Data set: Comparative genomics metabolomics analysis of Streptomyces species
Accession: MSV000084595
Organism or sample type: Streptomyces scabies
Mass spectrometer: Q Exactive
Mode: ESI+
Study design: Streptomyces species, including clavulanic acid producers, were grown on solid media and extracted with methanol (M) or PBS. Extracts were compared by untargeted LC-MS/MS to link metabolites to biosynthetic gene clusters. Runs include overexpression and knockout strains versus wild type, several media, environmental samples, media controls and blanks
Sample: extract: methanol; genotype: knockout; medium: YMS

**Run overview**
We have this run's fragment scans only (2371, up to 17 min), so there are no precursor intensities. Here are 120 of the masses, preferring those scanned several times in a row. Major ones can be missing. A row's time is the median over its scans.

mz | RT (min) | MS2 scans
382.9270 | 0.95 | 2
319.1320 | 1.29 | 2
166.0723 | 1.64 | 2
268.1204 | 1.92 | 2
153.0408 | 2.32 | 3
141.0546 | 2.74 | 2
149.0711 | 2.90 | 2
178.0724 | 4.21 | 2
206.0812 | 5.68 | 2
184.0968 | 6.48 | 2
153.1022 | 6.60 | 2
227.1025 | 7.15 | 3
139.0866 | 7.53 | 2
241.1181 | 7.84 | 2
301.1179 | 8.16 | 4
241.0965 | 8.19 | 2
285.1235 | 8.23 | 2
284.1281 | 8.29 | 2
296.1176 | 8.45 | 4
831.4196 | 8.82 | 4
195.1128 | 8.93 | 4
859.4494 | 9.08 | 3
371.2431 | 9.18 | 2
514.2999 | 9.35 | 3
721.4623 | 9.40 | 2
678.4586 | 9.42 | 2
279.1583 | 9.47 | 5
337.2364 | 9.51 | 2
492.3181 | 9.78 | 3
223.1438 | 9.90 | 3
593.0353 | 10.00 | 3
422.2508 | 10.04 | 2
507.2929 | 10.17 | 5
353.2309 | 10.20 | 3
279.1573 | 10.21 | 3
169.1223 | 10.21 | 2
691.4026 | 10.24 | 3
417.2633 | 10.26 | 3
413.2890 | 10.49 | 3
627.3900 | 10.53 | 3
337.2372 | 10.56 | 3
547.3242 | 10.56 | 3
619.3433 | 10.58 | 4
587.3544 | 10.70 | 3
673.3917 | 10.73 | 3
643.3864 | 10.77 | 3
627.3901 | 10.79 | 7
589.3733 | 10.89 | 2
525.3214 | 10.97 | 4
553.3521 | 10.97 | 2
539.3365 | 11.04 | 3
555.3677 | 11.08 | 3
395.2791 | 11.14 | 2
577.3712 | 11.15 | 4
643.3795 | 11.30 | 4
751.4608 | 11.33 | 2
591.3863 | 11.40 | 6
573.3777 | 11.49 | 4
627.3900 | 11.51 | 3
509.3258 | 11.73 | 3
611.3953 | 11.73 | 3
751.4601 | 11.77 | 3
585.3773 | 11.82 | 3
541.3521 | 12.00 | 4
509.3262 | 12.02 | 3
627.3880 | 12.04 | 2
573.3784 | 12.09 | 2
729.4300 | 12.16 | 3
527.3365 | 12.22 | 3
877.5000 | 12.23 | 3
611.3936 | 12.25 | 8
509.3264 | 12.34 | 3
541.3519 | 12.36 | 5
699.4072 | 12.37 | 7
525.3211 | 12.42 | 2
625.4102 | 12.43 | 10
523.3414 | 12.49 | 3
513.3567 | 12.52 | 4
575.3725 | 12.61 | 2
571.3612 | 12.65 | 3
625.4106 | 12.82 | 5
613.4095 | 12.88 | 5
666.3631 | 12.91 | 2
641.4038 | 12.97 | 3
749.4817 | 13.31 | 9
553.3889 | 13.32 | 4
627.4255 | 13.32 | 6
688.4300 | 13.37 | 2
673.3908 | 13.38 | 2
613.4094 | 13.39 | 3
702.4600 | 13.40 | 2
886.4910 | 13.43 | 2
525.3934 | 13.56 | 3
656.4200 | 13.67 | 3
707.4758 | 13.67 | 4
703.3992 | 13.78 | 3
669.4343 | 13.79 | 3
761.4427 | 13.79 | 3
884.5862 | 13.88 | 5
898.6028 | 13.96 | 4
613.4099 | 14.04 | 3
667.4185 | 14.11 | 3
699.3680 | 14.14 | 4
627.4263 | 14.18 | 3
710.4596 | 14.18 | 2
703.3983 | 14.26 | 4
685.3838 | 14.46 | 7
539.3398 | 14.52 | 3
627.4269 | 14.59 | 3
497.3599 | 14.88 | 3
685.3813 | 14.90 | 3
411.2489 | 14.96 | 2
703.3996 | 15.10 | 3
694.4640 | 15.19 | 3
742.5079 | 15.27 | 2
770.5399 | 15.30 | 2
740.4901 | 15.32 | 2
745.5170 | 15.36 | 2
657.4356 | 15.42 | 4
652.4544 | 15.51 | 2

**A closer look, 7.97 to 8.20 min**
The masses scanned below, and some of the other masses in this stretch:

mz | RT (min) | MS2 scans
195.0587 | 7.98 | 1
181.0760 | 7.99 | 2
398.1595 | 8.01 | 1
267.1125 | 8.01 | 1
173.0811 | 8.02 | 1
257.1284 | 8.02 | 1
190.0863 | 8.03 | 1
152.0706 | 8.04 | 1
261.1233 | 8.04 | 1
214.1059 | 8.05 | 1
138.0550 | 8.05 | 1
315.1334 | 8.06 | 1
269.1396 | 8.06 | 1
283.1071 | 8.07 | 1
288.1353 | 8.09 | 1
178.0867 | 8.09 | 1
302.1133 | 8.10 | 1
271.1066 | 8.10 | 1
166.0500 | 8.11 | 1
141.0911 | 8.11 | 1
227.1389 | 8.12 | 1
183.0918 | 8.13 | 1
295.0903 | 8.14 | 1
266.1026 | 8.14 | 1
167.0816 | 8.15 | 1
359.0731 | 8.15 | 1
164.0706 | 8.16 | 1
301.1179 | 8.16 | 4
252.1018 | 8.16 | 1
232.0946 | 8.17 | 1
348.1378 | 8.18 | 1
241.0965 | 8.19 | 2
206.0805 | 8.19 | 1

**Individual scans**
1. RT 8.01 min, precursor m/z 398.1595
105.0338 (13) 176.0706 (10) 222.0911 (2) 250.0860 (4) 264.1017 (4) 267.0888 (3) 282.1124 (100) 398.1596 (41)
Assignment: Best formula C22H23NO6 as [M+H]+; not identified further.

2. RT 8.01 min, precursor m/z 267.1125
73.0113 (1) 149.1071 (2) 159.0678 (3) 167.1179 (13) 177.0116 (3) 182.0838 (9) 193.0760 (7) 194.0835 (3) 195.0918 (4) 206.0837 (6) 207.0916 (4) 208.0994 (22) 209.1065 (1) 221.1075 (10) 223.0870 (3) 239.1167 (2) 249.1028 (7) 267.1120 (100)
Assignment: C16H15N2O2+; most likely C16H14N2O2 as [M+H]+. No structure assigned. Confidence 0.76.

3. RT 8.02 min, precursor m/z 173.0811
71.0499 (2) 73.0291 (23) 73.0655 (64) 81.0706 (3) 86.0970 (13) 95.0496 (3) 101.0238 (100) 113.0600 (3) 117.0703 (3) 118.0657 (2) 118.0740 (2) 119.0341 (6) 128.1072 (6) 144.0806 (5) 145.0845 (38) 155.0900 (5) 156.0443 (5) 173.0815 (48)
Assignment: By mass alone: 119.0341 C4H7O4+, 101.0238 C4H5O3+.

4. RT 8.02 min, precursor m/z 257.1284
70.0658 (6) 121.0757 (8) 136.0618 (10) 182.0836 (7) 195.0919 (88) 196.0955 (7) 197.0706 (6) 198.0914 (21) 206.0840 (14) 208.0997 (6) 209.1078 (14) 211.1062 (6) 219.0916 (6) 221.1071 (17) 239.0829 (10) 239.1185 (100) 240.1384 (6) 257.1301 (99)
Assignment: Ion formula C15H17N2O2+; adduct and structure open. Confidence 1.00.

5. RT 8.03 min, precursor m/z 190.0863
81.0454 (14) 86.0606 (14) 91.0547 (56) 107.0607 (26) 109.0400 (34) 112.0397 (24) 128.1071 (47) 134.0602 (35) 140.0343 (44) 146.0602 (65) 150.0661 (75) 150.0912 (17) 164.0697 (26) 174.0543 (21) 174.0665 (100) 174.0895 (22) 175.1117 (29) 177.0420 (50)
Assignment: Tentative composition C11H12NO2+. A better scan would help confirm this.

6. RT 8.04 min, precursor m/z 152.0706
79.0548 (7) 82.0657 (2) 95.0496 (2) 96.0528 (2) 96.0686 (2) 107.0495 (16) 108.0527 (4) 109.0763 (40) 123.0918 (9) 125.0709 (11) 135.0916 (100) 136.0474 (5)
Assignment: Fragments: 107.0495 C7H7O+, 79.0548 C6H7+. Ion formula C8H10NO2+; adduct and structure open. Some main peaks are unassigned, so the spectrum may be mixed.

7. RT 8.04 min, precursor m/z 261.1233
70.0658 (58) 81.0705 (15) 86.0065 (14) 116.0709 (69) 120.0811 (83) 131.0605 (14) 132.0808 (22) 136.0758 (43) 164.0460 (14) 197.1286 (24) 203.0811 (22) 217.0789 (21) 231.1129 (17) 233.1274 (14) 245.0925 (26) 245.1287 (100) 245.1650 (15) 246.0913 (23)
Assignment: Fragment formulas: 120.0811 C8H10N+, 116.0709 C5H10NO2+. C14H17N2O3+; most likely C14H16N2O3 as [M+H]+. No structure assigned. Confidence 0.86.

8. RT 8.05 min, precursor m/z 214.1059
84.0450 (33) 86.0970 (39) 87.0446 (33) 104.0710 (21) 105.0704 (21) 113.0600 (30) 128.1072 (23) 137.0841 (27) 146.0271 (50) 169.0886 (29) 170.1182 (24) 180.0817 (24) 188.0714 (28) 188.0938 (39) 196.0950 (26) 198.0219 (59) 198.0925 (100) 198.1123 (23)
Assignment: Neutral losses: H2O to 196.0950. By mass alone: 128.1072 C7H14NO+, 113.0600 C6H9O2+, 104.0710 C4H10NO2+, 87.0446 C4H7O2+, 86.0970 C5H12N+.

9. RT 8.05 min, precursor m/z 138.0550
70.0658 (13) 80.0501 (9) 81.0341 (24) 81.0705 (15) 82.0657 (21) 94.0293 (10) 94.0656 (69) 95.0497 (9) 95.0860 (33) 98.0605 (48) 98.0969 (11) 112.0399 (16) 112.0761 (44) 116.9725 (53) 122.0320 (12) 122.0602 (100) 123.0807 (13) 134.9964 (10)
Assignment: Ion formula C7H8NO2+; adduct and structure open.

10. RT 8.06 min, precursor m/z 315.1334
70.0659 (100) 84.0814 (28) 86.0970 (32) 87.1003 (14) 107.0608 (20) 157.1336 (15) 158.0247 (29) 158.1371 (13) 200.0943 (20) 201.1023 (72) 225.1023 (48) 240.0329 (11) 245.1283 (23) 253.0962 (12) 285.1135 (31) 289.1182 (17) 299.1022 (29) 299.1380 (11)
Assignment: By mass alone: 157.1336 C8H17N2O+, 107.0608 C6H7N2+, 86.0970 C5H12N+, 84.0814 C5H10N+.

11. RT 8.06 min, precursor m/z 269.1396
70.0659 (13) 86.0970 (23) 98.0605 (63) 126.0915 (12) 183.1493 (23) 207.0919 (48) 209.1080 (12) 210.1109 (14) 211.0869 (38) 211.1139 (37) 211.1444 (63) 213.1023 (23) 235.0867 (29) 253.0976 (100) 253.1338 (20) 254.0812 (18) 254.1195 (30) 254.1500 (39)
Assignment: By mass alone: 98.0605 C5H8NO+, 86.0970 C5H12N+.

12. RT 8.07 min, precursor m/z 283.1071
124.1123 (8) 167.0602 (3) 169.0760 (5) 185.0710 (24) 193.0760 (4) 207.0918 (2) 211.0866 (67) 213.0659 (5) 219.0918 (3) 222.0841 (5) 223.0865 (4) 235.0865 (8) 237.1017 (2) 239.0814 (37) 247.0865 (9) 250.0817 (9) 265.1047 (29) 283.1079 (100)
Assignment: Peaks explained: 239.0814 C14H11N2O2+, 211.0866 C13H11N2O+, 185.0710 C11H9N2O+. C16H15N2O3+; most likely C16H14N2O3 as [M+H]+. No structure assigned. Confidence 0.83.

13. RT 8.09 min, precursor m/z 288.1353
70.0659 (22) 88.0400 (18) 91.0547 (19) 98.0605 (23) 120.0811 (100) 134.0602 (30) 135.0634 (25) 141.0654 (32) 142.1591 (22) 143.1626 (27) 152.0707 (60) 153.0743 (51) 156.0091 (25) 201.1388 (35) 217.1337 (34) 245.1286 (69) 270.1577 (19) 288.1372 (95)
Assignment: By mass alone: 152.0707 C8H10NO2+, 142.1591 C9H20N+, 120.0811 C8H10N+, 98.0605 C5H8NO+, 91.0547 C7H7+.

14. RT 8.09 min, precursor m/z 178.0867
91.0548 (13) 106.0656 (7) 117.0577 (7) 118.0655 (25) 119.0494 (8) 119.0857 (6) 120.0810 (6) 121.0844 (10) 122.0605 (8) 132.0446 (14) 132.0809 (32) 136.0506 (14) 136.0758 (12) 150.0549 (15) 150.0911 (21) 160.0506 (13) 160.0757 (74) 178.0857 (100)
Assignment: Ion formula C10H12NO2+; adduct and structure open. Confidence 0.94.
Possible structures for C10H11NO2 [M+H]+ (probability): 2-oxo-N-(p-tolyl)propanamide, CC(=O)C(=O)Nc1ccc(C)cc1 0.10; none of these 0.90

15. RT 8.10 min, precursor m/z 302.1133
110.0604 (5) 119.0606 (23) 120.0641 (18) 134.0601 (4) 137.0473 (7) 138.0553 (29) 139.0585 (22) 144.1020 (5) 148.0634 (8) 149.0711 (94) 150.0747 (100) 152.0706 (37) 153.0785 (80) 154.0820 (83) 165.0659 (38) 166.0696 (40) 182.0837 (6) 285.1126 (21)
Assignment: Ion formula C15H16N3O4+; adduct and structure open. Confidence 0.94.

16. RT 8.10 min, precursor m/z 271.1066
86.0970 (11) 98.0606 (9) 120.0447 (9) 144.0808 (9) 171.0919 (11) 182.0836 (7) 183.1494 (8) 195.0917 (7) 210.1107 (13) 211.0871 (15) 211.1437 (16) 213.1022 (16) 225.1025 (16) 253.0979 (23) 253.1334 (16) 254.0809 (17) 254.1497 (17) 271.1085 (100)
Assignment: Neutral losses: NH3 to 254.0809, CH2O2 to 225.1025. By mass alone: 171.0919 C11H11N2+, 144.0808 C10H10N+, 98.0606 C5H8NO+, 86.0970 C5H12N+.

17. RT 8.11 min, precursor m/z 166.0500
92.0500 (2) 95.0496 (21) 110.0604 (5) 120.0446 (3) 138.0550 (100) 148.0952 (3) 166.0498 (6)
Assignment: Ion formula C8H8NO3+; adduct and structure open. Confidence 0.99.

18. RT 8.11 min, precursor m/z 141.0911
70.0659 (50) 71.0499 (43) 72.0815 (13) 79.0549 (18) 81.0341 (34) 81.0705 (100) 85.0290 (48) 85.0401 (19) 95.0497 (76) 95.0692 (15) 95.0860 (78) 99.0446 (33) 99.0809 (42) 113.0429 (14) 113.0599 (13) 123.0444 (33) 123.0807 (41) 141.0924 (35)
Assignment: Neutral losses: CH2O2 to 95.0860, C2H6O to 95.0497, C4H8 to 85.0290, C2H4O2 to 81.0705. By mass alone: 99.0809 C6H11O+, 95.0860 C7H11+, 95.0497 C6H7O+, 85.0290 C4H5O2+, 81.0705 C6H9+.

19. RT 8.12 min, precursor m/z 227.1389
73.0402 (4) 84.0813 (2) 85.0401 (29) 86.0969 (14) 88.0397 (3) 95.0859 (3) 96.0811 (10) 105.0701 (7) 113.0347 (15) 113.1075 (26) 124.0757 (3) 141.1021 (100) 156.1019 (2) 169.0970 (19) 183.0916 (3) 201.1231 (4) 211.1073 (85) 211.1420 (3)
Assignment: C11H19N2O3+; most likely C11H18N2O3 as [M+H]+. No structure assigned. Confidence 0.96. Class: Carboxylic acids and derivatives.

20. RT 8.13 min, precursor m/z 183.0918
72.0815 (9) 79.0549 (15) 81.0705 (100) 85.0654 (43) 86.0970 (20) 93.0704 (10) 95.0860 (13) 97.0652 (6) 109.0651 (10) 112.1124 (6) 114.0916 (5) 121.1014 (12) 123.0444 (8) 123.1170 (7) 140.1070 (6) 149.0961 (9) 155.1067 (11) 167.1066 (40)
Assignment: Tentative composition C12H11N2+.

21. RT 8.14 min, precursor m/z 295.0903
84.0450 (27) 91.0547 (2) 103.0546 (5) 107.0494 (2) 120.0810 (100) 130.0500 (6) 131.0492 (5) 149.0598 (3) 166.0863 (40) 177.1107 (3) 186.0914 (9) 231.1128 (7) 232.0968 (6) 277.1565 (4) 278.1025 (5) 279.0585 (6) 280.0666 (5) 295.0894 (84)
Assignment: By mass alone: 130.0500 C5H8NO3+, 84.0450 C4H6NO+.

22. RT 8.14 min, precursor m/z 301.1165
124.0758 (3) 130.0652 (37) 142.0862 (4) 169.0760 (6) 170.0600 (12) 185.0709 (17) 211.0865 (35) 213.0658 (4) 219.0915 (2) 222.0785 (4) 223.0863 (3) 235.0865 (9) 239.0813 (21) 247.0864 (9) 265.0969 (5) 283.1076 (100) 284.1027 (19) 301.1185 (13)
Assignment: Reads as metal adduct ion. Confidence 0.53.

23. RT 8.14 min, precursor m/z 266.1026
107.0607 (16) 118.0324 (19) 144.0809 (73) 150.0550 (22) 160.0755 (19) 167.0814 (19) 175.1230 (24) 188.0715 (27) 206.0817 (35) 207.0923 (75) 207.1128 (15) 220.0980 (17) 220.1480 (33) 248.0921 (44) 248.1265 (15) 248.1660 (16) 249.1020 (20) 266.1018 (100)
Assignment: Tentative composition C13H16NO5+. Confidence 0.84.
Possible structures for C13H15NO5 [M+H]+ (probability): 5,6,7-Trimethoxy-1-methyl-1H-indole-2-carboxylic acid, COc1cc2cc(C(=O)O)n(C)c2c(OC)c1OC 0.10; none of these 0.90

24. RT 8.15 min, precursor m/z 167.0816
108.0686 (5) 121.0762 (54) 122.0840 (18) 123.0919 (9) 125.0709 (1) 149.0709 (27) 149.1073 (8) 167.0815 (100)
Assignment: Assigned product ions: 149.0709 C8H9N2O+, 123.0919 C7H11N2+, 121.0762 C7H9N2+. Ion formula C8H11N2O2+; adduct and structure open. Confidence 1.00.

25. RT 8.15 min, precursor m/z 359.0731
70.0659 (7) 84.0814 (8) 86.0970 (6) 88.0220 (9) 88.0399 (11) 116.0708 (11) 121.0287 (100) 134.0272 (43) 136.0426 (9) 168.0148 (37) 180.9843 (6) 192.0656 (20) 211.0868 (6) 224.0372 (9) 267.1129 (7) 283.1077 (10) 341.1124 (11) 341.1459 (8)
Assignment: C14H19N2O5S2+; most likely C14H18N2O5S2 as [M+H]+. No structure assigned. Confidence 0.92.

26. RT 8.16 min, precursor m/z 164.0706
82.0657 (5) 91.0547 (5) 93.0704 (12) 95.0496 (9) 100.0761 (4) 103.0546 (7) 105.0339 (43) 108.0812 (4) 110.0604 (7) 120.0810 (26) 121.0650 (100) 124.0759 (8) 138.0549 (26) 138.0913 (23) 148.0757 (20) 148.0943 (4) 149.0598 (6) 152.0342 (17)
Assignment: Ion formula C9H10NO2+; adduct and structure open. Confidence 1.00.

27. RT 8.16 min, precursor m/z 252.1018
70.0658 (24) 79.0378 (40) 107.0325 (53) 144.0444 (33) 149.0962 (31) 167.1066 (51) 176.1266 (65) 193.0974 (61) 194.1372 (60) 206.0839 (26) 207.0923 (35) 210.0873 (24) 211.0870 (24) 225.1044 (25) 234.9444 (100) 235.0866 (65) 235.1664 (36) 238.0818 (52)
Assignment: Tentative composition C16H14NO2+. Another ion of the same compound would help confirm this. Some main peaks are unassigned, so the spectrum may be mixed.

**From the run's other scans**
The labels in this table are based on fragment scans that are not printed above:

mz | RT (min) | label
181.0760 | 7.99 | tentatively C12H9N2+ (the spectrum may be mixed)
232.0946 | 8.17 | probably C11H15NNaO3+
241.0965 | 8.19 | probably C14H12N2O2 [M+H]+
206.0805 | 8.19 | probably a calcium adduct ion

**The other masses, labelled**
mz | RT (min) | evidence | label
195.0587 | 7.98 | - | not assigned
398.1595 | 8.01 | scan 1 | probably C22H23NO6 [M+H]+
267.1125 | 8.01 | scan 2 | probably C16H14N2O2 [M+H]+
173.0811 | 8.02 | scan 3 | not assigned
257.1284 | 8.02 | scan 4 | C15H17N2O2+
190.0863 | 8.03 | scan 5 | tentatively C11H12NO2+
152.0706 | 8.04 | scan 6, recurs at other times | probably C8H10NO2+ (the spectrum may be mixed) (perhaps background, or a peak's tail)
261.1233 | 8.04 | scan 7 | probably C14H16N2O3 [M+H]+
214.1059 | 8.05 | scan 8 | not assigned
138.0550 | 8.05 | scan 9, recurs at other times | probably C7H8NO2+ (perhaps background, or a peak's tail)
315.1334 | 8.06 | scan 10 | not assigned
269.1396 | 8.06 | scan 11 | not assigned
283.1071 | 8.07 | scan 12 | probably C16H14N2O3 [M+H]+
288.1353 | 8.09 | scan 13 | not assigned
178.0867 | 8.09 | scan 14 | C10H12NO2+
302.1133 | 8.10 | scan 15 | C15H16N3O4+
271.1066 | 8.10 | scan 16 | not assigned
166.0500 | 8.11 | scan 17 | C8H8NO3+
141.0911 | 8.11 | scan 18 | not assigned
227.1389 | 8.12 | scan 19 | probably C11H18N2O3 [M+H]+
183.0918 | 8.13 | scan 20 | tentatively C12H11N2+
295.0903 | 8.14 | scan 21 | not assigned
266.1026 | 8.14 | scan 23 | tentatively C13H16NO5+
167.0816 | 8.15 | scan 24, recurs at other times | C8H11N2O2+ (perhaps background, or a peak's tail)
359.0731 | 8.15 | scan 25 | probably C14H18N2O5S2 [M+H]+
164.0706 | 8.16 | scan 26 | C9H10NO2+
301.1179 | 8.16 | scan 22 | probably a metal adduct ion
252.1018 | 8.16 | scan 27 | tentatively C16H14NO2+ (the spectrum may be mixed)
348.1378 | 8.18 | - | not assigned